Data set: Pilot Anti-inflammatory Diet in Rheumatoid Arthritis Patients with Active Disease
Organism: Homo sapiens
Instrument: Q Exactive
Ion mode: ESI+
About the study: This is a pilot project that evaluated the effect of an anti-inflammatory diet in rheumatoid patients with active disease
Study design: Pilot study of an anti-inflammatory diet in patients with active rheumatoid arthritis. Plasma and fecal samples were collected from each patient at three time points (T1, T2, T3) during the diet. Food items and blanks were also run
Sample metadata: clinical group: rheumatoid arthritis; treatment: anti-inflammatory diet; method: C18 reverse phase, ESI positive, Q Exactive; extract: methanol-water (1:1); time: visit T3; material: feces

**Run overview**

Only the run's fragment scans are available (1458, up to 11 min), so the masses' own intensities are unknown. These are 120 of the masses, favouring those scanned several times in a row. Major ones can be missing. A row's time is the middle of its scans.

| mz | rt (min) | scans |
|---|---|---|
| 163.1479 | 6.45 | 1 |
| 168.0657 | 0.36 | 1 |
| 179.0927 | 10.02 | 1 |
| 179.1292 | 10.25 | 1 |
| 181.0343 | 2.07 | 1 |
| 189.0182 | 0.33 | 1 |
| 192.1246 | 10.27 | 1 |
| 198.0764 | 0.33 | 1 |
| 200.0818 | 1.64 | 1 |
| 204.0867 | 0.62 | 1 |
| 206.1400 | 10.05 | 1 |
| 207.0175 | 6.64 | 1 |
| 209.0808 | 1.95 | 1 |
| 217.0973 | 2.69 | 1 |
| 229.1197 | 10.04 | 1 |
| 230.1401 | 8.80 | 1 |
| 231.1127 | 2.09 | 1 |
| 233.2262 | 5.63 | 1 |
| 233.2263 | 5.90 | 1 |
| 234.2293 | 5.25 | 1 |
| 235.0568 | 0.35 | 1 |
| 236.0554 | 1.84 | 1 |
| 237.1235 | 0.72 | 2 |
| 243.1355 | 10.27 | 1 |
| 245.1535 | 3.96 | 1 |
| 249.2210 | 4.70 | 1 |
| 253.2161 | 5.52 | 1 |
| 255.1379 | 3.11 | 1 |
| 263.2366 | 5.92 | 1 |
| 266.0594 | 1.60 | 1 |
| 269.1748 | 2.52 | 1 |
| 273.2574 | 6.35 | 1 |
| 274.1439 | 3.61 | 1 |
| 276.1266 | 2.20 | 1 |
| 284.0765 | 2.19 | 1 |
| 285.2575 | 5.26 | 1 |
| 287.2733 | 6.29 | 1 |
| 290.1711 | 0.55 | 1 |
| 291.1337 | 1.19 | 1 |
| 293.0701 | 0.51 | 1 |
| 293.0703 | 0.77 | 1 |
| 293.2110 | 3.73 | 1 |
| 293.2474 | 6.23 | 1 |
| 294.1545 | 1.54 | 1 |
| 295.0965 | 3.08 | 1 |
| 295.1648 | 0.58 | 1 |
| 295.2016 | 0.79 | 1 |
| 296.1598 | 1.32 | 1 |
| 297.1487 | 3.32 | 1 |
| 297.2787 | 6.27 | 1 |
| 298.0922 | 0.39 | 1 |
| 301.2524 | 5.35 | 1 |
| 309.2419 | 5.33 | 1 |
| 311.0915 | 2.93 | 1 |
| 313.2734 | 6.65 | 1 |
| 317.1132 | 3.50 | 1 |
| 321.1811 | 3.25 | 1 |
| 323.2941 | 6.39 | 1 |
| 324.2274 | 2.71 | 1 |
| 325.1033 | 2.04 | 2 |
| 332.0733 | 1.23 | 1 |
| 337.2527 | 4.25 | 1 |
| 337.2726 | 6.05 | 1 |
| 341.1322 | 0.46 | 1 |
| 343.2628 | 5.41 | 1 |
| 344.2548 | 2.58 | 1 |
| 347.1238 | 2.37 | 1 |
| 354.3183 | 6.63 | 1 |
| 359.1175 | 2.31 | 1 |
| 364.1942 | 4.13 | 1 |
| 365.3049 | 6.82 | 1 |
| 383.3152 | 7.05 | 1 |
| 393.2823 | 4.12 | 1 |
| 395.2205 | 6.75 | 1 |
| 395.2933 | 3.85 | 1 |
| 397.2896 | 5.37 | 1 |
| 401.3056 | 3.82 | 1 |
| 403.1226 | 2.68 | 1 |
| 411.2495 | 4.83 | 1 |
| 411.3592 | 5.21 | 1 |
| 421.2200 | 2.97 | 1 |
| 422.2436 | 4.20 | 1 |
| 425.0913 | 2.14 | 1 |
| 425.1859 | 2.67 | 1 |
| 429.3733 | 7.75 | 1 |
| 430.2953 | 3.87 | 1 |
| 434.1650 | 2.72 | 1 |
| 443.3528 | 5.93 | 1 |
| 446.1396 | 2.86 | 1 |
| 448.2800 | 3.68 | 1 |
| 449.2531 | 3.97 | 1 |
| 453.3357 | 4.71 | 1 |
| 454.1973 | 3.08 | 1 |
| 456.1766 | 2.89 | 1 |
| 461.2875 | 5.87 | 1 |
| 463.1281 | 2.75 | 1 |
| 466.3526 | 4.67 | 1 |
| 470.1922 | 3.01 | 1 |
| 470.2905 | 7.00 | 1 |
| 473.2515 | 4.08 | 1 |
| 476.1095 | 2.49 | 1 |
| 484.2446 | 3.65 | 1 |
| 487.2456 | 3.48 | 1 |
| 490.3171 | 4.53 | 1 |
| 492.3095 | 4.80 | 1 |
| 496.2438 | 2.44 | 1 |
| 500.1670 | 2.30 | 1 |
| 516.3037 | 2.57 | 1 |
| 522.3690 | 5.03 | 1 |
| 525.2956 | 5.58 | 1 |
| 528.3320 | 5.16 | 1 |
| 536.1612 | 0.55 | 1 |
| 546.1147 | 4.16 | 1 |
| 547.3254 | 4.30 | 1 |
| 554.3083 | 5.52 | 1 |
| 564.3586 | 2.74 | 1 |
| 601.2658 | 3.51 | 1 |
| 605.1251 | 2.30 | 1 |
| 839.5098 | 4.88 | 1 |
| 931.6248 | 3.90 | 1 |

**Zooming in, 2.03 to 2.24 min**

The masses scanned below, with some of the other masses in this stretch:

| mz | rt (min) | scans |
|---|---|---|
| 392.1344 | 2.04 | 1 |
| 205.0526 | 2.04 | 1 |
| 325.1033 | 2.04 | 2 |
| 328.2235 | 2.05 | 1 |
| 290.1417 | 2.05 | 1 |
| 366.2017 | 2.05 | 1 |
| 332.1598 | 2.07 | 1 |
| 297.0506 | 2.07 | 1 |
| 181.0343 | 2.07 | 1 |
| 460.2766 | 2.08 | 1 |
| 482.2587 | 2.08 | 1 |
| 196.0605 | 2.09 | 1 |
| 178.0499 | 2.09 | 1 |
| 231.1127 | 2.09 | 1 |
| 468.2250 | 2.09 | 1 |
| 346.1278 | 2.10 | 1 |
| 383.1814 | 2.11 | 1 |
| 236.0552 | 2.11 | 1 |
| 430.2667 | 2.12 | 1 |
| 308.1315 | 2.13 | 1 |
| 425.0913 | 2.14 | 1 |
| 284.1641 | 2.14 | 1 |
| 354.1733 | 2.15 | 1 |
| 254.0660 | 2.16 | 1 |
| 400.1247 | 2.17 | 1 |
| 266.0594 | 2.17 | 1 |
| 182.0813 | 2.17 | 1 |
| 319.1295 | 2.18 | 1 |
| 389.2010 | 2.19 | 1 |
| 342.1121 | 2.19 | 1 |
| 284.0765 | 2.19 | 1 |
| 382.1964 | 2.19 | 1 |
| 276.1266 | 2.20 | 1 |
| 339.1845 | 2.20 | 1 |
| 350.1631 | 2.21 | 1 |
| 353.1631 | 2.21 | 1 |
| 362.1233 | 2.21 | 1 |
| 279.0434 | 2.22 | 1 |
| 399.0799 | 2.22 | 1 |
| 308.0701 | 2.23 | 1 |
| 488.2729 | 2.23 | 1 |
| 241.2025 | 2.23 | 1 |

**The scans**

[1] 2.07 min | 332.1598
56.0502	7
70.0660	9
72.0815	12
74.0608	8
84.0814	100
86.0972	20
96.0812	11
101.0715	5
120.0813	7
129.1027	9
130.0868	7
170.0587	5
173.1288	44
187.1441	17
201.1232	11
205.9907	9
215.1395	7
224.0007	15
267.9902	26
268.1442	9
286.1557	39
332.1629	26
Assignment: Losses from the precursor: CH2O2 to 286.1557. Formula candidates: C17H22N3O4+ 0.65. Top candidate: [M+H]+ of C17H21N3O4. Under C17H22N3O4+: assigned product ions: 286.1557 C16H20N3O2+, 268.1442 C16H18N3O+, 201.1232 C9H17N2O3+, 173.1288 C8H17N2O2+, 130.0868 C6H12NO2+, 129.1027 C6H13N2O+, 120.0813 C8H10N+, 101.0715 C4H9N2O+, 96.0812 C6H10N+, 86.0972 C5H12N+, 84.0814 C5H10N+, 74.0608 C3H8NO+, 72.0815 C4H10N+, 70.0660 C4H8N+, 56.0502 C3H6N+. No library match.

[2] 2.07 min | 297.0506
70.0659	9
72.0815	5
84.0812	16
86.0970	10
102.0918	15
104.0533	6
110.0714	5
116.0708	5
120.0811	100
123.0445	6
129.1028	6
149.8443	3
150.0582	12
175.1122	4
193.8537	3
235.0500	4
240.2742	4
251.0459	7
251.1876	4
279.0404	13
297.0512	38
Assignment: Tentative composition C15H9N2O5+. Another ion of the same compound would help confirm this. Much of the strong signal is not assigned to this ion.

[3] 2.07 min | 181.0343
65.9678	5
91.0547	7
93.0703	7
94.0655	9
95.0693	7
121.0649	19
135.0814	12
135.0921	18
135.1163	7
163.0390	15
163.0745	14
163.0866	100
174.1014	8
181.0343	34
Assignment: Low-mass fragments fit 91.0547 C7H7+. No confident formula. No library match.

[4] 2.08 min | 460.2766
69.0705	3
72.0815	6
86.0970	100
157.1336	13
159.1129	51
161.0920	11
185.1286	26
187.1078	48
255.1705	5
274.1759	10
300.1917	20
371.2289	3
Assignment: C20H38N5O7+; most likely C20H37N5O7 as [M+H]+. No structure assigned. Estimated probability 0.96. Class: Carboxylic acids and derivatives.
Peak formulas, by exact mass: 72.0815: C4H10N+ | 86.0970: C5H12N+ | 157.1336: C8H17N2O+ | 159.1129: C7H15N2O2+ | 161.0920: C6H13N2O3+ | 185.1286: C9H17N2O2+ | 187.1078: C8H15N2O3+ | 255.1705: C13H23N2O3+ | 274.1759: C12H24N3O4+ (loss of C8H14N2O3) | 300.1917: C14H26N3O4+ (loss of C6H12N2O3)
Possible structures for C20H37N5O7 [M+H]+ (probability): 11% CCC(C)C(NC(=O)C(NC(=O)C(N)CO)C(C)C)C(=O)NC(C)C(=O)NC(C)C(=O)O (in silico) | 89% other

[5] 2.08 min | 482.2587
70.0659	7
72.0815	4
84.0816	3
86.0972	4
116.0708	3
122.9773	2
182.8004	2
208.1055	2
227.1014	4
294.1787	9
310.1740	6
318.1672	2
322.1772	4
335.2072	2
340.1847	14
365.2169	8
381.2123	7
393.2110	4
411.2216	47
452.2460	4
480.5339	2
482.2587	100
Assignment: Appears at about the same time as scan 4, and the two masses fit one molecule, C20H37N5O7, as [M+H]+ there and [M+Na]+ here. So this ion is probably C20H37N5NaO7+.
Peak formulas, by exact mass: 70.0659: C4H8N+ | 72.0815: C4H10N+ | 84.0816: C5H10N+ | 86.0972: C5H12N+ | 116.0708: C5H10NO2+ | 208.1055: C8H15N3NaO2+ | 310.1740: C13H25N3NaO4+ (loss of C7H12N2O3) | 340.1847: C14H27N3NaO5+ (loss of C6H10N2O2) | 365.2169: C16H30N4NaO4+ (loss of C4H7NO3) | 381.2123: C16H30N4NaO5+ (loss of C4H7NO2) | 393.2110: C17H30N4NaO5+ (loss of C3H7NO2) | 411.2216: C17H32N4NaO6+ (loss of C3H5NO) | 482.2587: precursor

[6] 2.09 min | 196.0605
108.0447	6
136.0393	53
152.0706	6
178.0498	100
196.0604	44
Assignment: C9H10NO4+; most likely C9H9NO4 as [M+H]+. No structure assigned. Estimated probability 0.97.
Peak formulas, by exact mass: 108.0447: C6H6NO+ (loss of C3H4O3) | 136.0393: C7H6NO2+ (loss of C2H4O2) | 152.0706: C8H10NO2+ (loss of CO2) | 178.0498: C9H8NO3+ (loss of H2O) | 196.0604: precursor

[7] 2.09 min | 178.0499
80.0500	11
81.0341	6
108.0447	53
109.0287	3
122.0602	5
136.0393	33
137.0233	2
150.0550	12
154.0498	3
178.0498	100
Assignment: Ion formula C9H8NO3+; adduct and structure open. Estimated probability 1.00.
Peak formulas, by exact mass: 80.0500: C5H6N+ (loss of C4H2O3) | 81.0341: C5H5O+ (loss of C4H3NO2) | 108.0447: C6H6NO+ (loss of C3H2O2) | 109.0287: C6H5O2+ (loss of C3H3NO) | 122.0602: C7H8NO+ (loss of C2O2) | 136.0393: C7H6NO2+ (loss of C2H2O) | 137.0233: C7H5O3+ (loss of C2H3N) | 150.0550: C8H8NO2+ (loss of CO) | 178.0498: precursor

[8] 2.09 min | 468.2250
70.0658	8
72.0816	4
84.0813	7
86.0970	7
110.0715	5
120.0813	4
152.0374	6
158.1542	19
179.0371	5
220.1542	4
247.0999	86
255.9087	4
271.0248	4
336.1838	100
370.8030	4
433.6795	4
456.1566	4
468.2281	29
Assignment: Losses from the precursor: C5H8O4 to 336.1838. Low-mass fragments fit 158.1542 C9H20NO+, 110.0715 C5H8N3+, 86.0970 C5H12N+, 84.0813 C5H10N+, 70.0658 C4H8N+. No confident formula. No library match.

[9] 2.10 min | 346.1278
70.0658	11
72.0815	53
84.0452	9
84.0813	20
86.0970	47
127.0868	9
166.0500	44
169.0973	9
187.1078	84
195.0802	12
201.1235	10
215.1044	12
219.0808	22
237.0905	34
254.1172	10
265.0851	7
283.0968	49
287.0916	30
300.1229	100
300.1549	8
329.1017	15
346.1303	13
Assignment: Losses from the precursor: NH3 to 329.1017, CH2O2 to 300.1229. Low-mass fragments fit 169.0973 C8H13N2O2+, 127.0868 C6H11N2O+, 86.0970 C5H12N+, 84.0813 C5H10N+, 84.0452 C4H6NO+, 72.0815 C4H10N+, 70.0658 C4H8N+. No confident formula. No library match.

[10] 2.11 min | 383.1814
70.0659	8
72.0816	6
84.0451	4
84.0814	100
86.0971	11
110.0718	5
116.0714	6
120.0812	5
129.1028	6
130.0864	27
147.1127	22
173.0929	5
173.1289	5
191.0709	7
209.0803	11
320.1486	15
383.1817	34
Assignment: C18H27N2O7+; most likely C18H26N2O7 as [M+H]+. No structure assigned. Estimated probability 0.71.
Peak formulas, by exact mass: 70.0659: C4H8N+ | 72.0816: C4H10N+ | 84.0814: C5H10N+ | 86.0971: C5H12N+ | 116.0714: C5H10NO2+ | 120.0812: C8H10N+ | 129.1028: C6H13N2O+ | 130.0864: C6H12NO2+ | 147.1127: C6H15N2O2+ | 173.0929: C7H13N2O3+ | 173.1289: C8H17N2O2+ | 191.0709: C11H11O3+ (loss of C7H16N2O4) | 209.0803: C11H13O4+ (loss of C7H14N2O3) | 320.1486: C17H22NO5+ (loss of CH5NO2) | 383.1817: precursor

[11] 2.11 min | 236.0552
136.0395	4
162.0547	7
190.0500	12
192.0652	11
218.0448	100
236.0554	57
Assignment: Ion formula C11H10NO5+; adduct and structure open. Estimated probability 1.00.
Peak formulas, by exact mass: 162.0547: C9H8NO2+ (loss of C2H2O3) | 190.0500: C10H8NO3+ (loss of CH2O2) | 192.0652: C10H10NO3+ (loss of CO2) | 218.0448: C11H8NO4+ (loss of H2O) | 236.0554: precursor

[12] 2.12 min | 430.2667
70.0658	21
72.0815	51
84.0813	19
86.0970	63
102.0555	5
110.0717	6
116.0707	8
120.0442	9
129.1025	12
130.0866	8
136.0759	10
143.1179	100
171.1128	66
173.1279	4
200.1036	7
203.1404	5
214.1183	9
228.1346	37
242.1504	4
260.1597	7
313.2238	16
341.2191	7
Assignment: Tentative composition C19H36N5O6+. Estimated probability 0.52.
Peak formulas, by exact mass: 70.0658: C4H8N+ | 72.0815: C4H10N+ | 84.0813: C5H10N+ | 86.0970: C5H12N+ | 102.0555: C4H8NO2+ | 110.0717: C5H8N3+ | 116.0707: C5H10NO2+ | 120.0442: C7H6NO+ | 129.1025: C6H13N2O+ | 130.0866: C6H12NO2+ | 136.0759: C8H10NO+ | 143.1179: C7H15N2O+ | 171.1128: C8H15N2O2+ | 173.1279: C8H17N2O2+ | 200.1036: C8H14N3O3+ | 214.1183: C9H16N3O3+ | 228.1346: C10H18N3O3+ | 242.1504: C11H20N3O3+ (loss of C8H16N2O3) | 313.2238: C15H29N4O3+ (loss of C4H7NO3) | 341.2191: C16H29N4O4+ (loss of C3H7NO2)

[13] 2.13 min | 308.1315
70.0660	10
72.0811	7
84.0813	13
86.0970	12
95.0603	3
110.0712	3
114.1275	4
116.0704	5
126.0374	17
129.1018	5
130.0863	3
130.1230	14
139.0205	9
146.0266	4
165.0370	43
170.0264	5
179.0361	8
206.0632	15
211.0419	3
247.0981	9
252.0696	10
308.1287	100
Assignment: Losses from the precursor: C4H8 to 252.0696. Formula candidates: C16H22NO3S+ 0.55. Top candidate: [M+H]+ of C16H21NO3S. Under C16H22NO3S+: assigned ions: 252.0696 C12H14NO3S+, 211.0419 C10H11O3S+, 206.0632 C11H12NOS+, 170.0264 C7H8NO2S+, 165.0370 C9H9OS+, 146.0266 C5H8NO2S+, 139.0205 C7H7OS+, 130.1230 C7H16NO+, 130.0863 C6H12NO2+, 126.0374 C6H8NS+, 116.0704 C5H10NO2+, 114.1275 C7H16N+, 86.0970 C5H12N+, 84.0813 C5H10N+, 72.0811 C4H10N+, 70.0660 C4H8N+. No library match.

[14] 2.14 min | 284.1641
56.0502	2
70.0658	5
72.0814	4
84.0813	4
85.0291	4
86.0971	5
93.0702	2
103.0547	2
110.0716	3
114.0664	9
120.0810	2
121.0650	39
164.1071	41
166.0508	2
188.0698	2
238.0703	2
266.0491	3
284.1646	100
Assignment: Ion formula C18H22NO2+; adduct and structure open. Estimated probability 0.99.
Peak formulas, by exact mass: 56.0502: C3H6N+ | 70.0658: C4H8N+ | 72.0814: C4H10N+ | 84.0813: C5H10N+ | 85.0291: C4H5O2+ (loss of C14H17N) | 86.0971: C5H12N+ (loss of C13H10O2) | 93.0702: C7H9+ (loss of C11H13NO2) | 103.0547: C8H7+ (loss of C10H15NO2) | 120.0810: C8H10N+ (loss of C10H12O2) | 121.0650: C8H9O+ (loss of C10H13NO) | 164.1071: C10H14NO+ (loss of C8H8O) | 284.1646: precursor

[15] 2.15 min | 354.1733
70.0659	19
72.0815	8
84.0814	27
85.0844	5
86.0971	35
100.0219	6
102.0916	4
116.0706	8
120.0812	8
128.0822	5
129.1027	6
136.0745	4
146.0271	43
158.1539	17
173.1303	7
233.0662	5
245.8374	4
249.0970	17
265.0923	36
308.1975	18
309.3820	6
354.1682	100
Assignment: Formula candidates: C18H28NO4S+ 0.59. Top candidate: [M+H]+ of C18H27NO4S. Under C18H28NO4S+: fragments: 158.1539 C9H20NO+, 146.0271 C5H8NO2S+, 120.0812 C8H10N+, 116.0706 C5H10NO2+, 102.0916 C5H12NO+, 100.0219 C4H6NS+, 86.0971 C5H12N+, 84.0814 C5H10N+, 72.0815 C4H10N+, 70.0659 C4H8N+. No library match.

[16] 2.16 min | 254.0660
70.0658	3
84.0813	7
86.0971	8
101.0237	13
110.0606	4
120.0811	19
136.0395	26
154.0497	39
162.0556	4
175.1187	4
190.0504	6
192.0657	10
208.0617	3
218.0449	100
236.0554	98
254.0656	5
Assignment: C11H12NO6+; most likely C11H11NO6 as [M+H]+. No structure assigned. Estimated probability 0.98. Class: Benzene and substituted derivatives.
Peak formulas, by exact mass: 101.0237: C4H5O3+ (loss of C7H7NO3) | 110.0606: C6H8NO+ (loss of C5H4O5) | 120.0811: C8H10N+ (loss of C3H2O6) | 136.0395: C7H6NO2+ (loss of C4H6O4) | 154.0497: C7H8NO3+ (loss of C4H4O3) | 190.0504: C10H8NO3+ (loss of CH2O2 + H2O) | 192.0657: C10H10NO3+ (loss of CH2O3) | 218.0449: C11H8NO4+ (loss of 2 H2O) | 236.0554: C11H10NO5+ (loss of H2O) | 254.0656: precursor
Possible structures for C11H11NO6 [M+H]+ (probability): 49% 5-(3-carboxypropanoylamino)-2-hydroxybenzoic acid, O=C(O)CCC(=O)Nc1ccc(O)c(C(=O)O)c1 | 12% 4-(3-carboxypropanoylamino)-2-hydroxybenzoic acid, O=C(O)CCC(=O)Nc1ccc(C(=O)O)c(O)c1 | 39% other

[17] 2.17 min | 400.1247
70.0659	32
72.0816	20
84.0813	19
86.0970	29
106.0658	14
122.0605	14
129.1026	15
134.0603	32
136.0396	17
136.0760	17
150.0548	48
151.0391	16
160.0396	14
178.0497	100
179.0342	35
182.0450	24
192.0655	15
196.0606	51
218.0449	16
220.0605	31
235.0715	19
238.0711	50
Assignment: Ion formula C17H22NO10+; adduct and structure open. Estimated probability 1.00.
Peak formulas, by exact mass: 70.0659: C4H8N+ | 72.0816: C4H10N+ | 84.0813: C5H10N+ | 86.0970: C5H12N+ | 106.0658: C7H8N+ | 122.0605: C7H8NO+ | 134.0603: C8H8NO+ | 136.0396: C7H6NO2+ | 136.0760: C8H10NO+ | 150.0548: C8H8NO2+ | 151.0391: C8H7O3+ | 160.0396: C9H6NO2+ | 178.0497: C9H8NO3+ | 179.0342: C9H7O4+ | 182.0450: C8H8NO4+ | 192.0655: C10H10NO3+ | 196.0606: C9H10NO4+ | 218.0449: C11H8NO4+ (loss of C6H14O6) | 220.0605: C11H10NO4+ (loss of C6H12O6) | 238.0711: C11H12NO5+ (loss of C6H10O5)
Possible structures (probability): 26% CC(=O)OCC(OC(C)=O)C(OC(C)=O)C1OC(C(=O)O)=CC2OC(C)=NC21 as [M+H]+ | 13% CC(=O)NC1C(O)C=C(C(=O)O)OC1C(OC(C)=O)C(COC(C)=O)OC(C)=O as [M+H-H2O]+ | 61% other

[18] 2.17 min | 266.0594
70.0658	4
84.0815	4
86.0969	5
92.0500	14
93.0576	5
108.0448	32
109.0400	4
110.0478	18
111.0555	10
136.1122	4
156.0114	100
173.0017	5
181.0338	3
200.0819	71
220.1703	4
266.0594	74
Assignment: C11H12N3O3S+; most likely C11H11N3O3S as [M+H]+. No structure assigned. Estimated probability 0.98.
Peak formulas, by exact mass: 92.0500: C6H6N+ (loss of C5H6N2O3S) | 108.0448: C6H6NO+ (loss of C5H6N2O2S) | 109.0400: C5H5N2O+ (loss of C6H7NO2S) | 110.0478: C5H6N2O+• | 111.0555: C5H7N2O+ (loss of C6H5NO2S) | 156.0114: C6H6NO2S+ (loss of C5H6N2O) | 173.0017: C5H5N2O3S+ (loss of C6H7N) | 200.0819: C11H10N3O+ (loss of H2O2S) | 266.0594: precursor
Possible structures for C11H11N3O3S [M+H]+ (probability): 36% 5-Hydroxysulfapyridine, Nc1ccc(S(=O)(=O)Nc2ccc(O)cn2)cc1 | 5% Nc1ccc(S(=O)(=O)Nc2ncccc2O)cc1 (in silico) | 59% other

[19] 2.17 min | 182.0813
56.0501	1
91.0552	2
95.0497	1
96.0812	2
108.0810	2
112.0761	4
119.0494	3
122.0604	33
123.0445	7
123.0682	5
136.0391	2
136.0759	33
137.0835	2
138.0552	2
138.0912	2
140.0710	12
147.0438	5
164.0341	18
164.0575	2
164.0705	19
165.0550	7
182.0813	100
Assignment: Ion formula C9H12NO3+; adduct and structure open. Estimated probability 1.00.
Peak formulas, by exact mass: 56.0501: C3H6N+ (loss of C6H6O3) | 91.0552: C7H7+ (loss of C2H5NO3) | 95.0497: C6H7O+ (loss of C3H5NO2) | 96.0812: C6H10N+ (loss of C3H2O3) | 108.0810: C7H10N+ (loss of C2H2O3) | 112.0761: C6H10NO+ (loss of C3H2O2) | 119.0494: C8H7O+ (loss of CH5NO2) | 122.0604: C7H8NO+ (loss of C2H4O2) | 123.0445: C7H7O2+ (loss of C2H5NO) | 123.0682: C7H9NO+• | 136.0391: C7H6NO2+ (loss of C2H6O) | 136.0759: C8H10NO+ (loss of CH2O2) | 138.0552: C7H8NO2+ (loss of C2H4O) | 138.0912: C8H12NO+ (loss of CO2) | 140.0710: C7H10NO2+ (loss of C2H2O) | 147.0438: C9H7O2+ (loss of H2O + NH3) | 164.0705: C9H10NO2+ (loss of H2O) | 165.0550: C9H9O3+ (loss of NH3) | 182.0813: precursor

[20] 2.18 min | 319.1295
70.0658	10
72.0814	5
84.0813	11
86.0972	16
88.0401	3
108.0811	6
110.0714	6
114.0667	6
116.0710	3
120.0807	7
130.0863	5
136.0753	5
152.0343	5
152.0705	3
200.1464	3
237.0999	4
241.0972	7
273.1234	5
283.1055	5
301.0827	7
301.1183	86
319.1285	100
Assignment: Tentative composition C16H19N2O5+. The call may need more than this one scan. Estimated probability 0.51.
Peak formulas, by exact mass: 70.0658: C4H8N+ | 72.0814: C4H10N+ | 84.0813: C5H10N+ | 86.0972: C5H12N+ | 108.0811: C7H10N+ | 120.0807: C8H10N+ (loss of C8H9NO5) | 130.0863: C6H12NO2+ (loss of C10H7NO3) | 136.0753: C8H10NO+ (loss of C8H9NO4) | 152.0343: C7H6NO3+ (loss of C9H13NO2) | 241.0972: C14H13N2O2+ (loss of C2H6O3) | 273.1234: C15H17N2O3+ (loss of CH2O2) | 301.1183: C16H17N2O4+ (loss of H2O) | 319.1285: precursor

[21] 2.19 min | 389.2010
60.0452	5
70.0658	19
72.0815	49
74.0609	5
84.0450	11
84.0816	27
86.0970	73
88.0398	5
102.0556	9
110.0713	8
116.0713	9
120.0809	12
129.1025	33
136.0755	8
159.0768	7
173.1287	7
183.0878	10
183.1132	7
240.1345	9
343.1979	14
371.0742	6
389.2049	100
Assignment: Low-mass fragments fit 173.1287 C8H17N2O2+, 159.0768 C6H11N2O3+, 136.0755 C8H10NO+, 129.1025 C6H13N2O+, 120.0809 C8H10N+, 116.0713 C5H10NO2+, 110.0713 C5H8N3+, 102.0556 C4H8NO2+, 88.0398 C3H6NO2+, 86.0970 C5H12N+, 84.0816 C5H10N+, 84.0450 C4H6NO+, 72.0815 C4H10N+, 70.0658 C4H8N+. No confident formula. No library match.

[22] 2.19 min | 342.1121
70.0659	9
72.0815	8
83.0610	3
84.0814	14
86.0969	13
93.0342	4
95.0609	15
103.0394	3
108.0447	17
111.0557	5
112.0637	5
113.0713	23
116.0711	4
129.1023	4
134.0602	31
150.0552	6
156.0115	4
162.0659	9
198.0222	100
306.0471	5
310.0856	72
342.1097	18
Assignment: C14H20N3O5S+; most likely C14H19N3O5S as [M+H]+. No structure assigned. Estimated probability 0.82. Class: Benzene and substituted derivatives.
Peak formulas, by exact mass: 70.0659: C4H8N+ | 72.0815: C4H10N+ | 84.0814: C5H10N+ | 86.0969: C5H12N+ | 95.0609: C5H7N2+ | 108.0447: C6H6NO+ | 111.0557: C5H7N2O+ | 113.0713: C5H9N2O+ | 129.1023: C6H13N2O+ | 134.0602: C8H8NO+ | 150.0552: C8H8NO2+ (loss of C6H12N2O3S) | 162.0659: C8H8N3O+ (loss of C6H12O4S) | 198.0222: C8H8NO3S+ (loss of C6H12N2O2) | 310.0856: C13H16N3O4S+ (loss of CH4O) | 342.1097: precursor

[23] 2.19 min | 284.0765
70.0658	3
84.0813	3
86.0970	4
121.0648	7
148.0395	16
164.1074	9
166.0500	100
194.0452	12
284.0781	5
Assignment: C12H14NO7+; most likely C12H13NO7 as [M+H]+. No structure assigned. Estimated probability 0.96.
Peak formulas, by exact mass: 121.0648: C8H9O+ (loss of C4H5NO6) | 148.0395: C8H6NO2+ (loss of C4H8O5) | 166.0500: C8H8NO3+ (loss of C4H6O4) | 194.0452: C9H8NO4+ (loss of C3H6O3) | 284.0781: precursor

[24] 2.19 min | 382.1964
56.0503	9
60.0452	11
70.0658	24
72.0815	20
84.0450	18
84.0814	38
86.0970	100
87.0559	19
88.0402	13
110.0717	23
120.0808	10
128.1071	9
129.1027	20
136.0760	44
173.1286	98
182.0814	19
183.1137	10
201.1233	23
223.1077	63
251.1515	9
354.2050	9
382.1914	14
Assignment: C18H28N3O6+; most likely C18H27N3O6 as [M+H]+. No structure assigned. Estimated probability 0.95.
Peak formulas, by exact mass: 56.0503: C3H6N+ | 60.0452: C2H6NO+ | 70.0658: C4H8N+ | 72.0815: C4H10N+ | 84.0450: C4H6NO+ | 84.0814: C5H10N+ | 86.0970: C5H12N+ | 87.0559: C3H7N2O+ | 88.0402: C3H6NO2+ | 110.0717: C5H8N3+ | 120.0808: C8H10N+ | 128.1071: C7H14NO+ | 129.1027: C6H13N2O+ | 136.0760: C8H10NO+ | 173.1286: C8H17N2O2+ | 182.0814: C9H12NO3+ | 183.1137: C9H15N2O2+ (loss of C9H13NO4) | 201.1233: C9H17N2O3+ (loss of C9H11NO3) | 223.1077: C11H15N2O3+ (loss of C7H13NO3)

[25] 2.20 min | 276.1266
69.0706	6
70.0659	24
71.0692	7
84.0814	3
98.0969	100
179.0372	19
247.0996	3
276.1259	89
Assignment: C15H19ClN3+; most likely C15H18ClN3 as [M+H]+. No structure assigned. Estimated probability 0.85.
Peak formulas, by exact mass: 69.0706: C5H9+ | 70.0659: C4H8N+ | 98.0969: C6H12N+ (loss of C9H7ClN2) | 179.0372: C9H8ClN2+ (loss of C6H11N) | 276.1259: precursor
Possible structures for C15H18ClN3 [M+H]+ (probability): 14% N-(azepan-4-yl)-7-chloroquinolin-4-amine, Clc1ccc2c(NC3CCCNCC3)ccnc2c1 | 4% 7-chloro-N-(4-methylpiperidin-4-yl)quinolin-4-amine, CC1(Nc2ccnc3cc(Cl)ccc23)CCNCC1 | 82% other

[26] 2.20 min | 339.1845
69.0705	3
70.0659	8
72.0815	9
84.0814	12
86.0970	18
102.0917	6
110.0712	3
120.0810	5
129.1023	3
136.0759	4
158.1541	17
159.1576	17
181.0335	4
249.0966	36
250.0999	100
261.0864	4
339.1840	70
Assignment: Low-mass fragments fit 158.1541 C9H20NO+, 102.0917 C5H12NO+, 86.0970 C5H12N+, 84.0814 C5H10N+, 72.0815 C4H10N+, 70.0659 C4H8N+. No confident formula. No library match.

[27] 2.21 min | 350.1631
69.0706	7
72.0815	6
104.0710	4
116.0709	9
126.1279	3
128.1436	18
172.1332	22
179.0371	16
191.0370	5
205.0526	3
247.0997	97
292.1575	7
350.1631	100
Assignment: C18H25ClN3O2+; most likely C18H24ClN3O2 as [M+H]+. No structure assigned. Estimated probability 0.99.
Peak formulas, by exact mass: 69.0706: C5H9+ | 72.0815: C4H10N+ | 104.0710: C4H10NO2+ | 116.0709: C5H10NO2+ | 128.1436: C8H18N+ | 172.1332: C9H18NO2+ (loss of C9H7ClN2) | 179.0371: C9H8ClN2+ (loss of C9H17NO2) | 191.0370: C10H8ClN2+ (loss of C8H17NO2) | 247.0997: C14H16ClN2+ (loss of C4H9NO2) | 292.1575: C16H23ClN3+ (loss of C2H2O2) | 350.1631: precursor
Possible structures for C18H24ClN3O2 [M+H]+ (probability): 19% CCN(CCCC(C)Nc1ccnc2cc(Cl)ccc12)CC(=O)O (in silico) | 81% other

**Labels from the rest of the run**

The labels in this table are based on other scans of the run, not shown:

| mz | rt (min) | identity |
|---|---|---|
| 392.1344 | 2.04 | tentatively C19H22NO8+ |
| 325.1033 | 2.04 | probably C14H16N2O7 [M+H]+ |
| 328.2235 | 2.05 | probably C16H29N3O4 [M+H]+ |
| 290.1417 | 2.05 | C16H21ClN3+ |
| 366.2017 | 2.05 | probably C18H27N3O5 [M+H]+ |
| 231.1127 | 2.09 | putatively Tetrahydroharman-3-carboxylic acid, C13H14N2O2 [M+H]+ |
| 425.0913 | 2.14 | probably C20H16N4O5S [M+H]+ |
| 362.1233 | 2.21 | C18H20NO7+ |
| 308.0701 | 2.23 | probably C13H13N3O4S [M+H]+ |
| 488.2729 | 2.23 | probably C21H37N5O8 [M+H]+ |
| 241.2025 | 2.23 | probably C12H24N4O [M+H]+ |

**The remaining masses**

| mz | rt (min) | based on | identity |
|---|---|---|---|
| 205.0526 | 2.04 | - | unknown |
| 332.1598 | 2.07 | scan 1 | unknown |
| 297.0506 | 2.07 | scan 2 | tentatively C15H9N2O5+ (the spectrum may be mixed) |
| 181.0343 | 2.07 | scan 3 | unknown |
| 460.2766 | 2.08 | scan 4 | probably C20H37N5O7 [M+H]+ |
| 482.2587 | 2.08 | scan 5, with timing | probably [M+Na]+ of the molecule that gives 460.2766 (C20H37N5O7) |
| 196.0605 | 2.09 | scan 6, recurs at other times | probably C9H9NO4 [M+H]+ (perhaps background, or a peak's tail) |
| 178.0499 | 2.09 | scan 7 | C9H8NO3+ |
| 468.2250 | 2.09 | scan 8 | unknown |
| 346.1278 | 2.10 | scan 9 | unknown |
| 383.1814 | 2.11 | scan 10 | probably C18H26N2O7 [M+H]+ |
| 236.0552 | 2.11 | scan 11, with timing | probably [M+H-H2O]+ of the molecule that gives 254.0660 (C11H11NO6) |
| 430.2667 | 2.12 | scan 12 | tentatively C19H36N5O6+ |
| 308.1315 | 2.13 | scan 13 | unknown |
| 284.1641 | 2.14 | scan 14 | C18H22NO2+ |
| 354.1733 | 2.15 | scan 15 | unknown |
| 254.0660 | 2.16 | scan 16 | probably C11H11NO6 [M+H]+ |
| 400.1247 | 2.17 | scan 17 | C17H22NO10+ |
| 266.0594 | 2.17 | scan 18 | probably C11H11N3O3S [M+H]+ |
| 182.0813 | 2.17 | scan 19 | C9H12NO3+ |
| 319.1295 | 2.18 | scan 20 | tentatively C16H19N2O5+ |
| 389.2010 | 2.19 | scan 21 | unknown |
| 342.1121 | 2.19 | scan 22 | probably C14H19N3O5S [M+H]+ |
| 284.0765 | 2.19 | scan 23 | probably C12H13NO7 [M+H]+ |
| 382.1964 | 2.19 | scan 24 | probably C18H27N3O6 [M+H]+ |
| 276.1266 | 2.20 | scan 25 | probably C15H18ClN3 [M+H]+ |
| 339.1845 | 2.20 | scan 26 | unknown |
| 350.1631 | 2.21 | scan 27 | probably C18H24ClN3O2 [M+H]+ |
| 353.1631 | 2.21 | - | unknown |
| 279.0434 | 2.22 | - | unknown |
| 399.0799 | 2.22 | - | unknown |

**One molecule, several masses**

- At 2.08 min, 2 masses probably come from one molecule, C20H37N5O7: 460.2766 [M+H]+ and 482.2587 [M+Na]+.
- At 2.16 min, 2 masses probably come from one molecule, C11H11NO6: 254.0660 [M+H]+ and 236.0552 [M+H-H2O]+.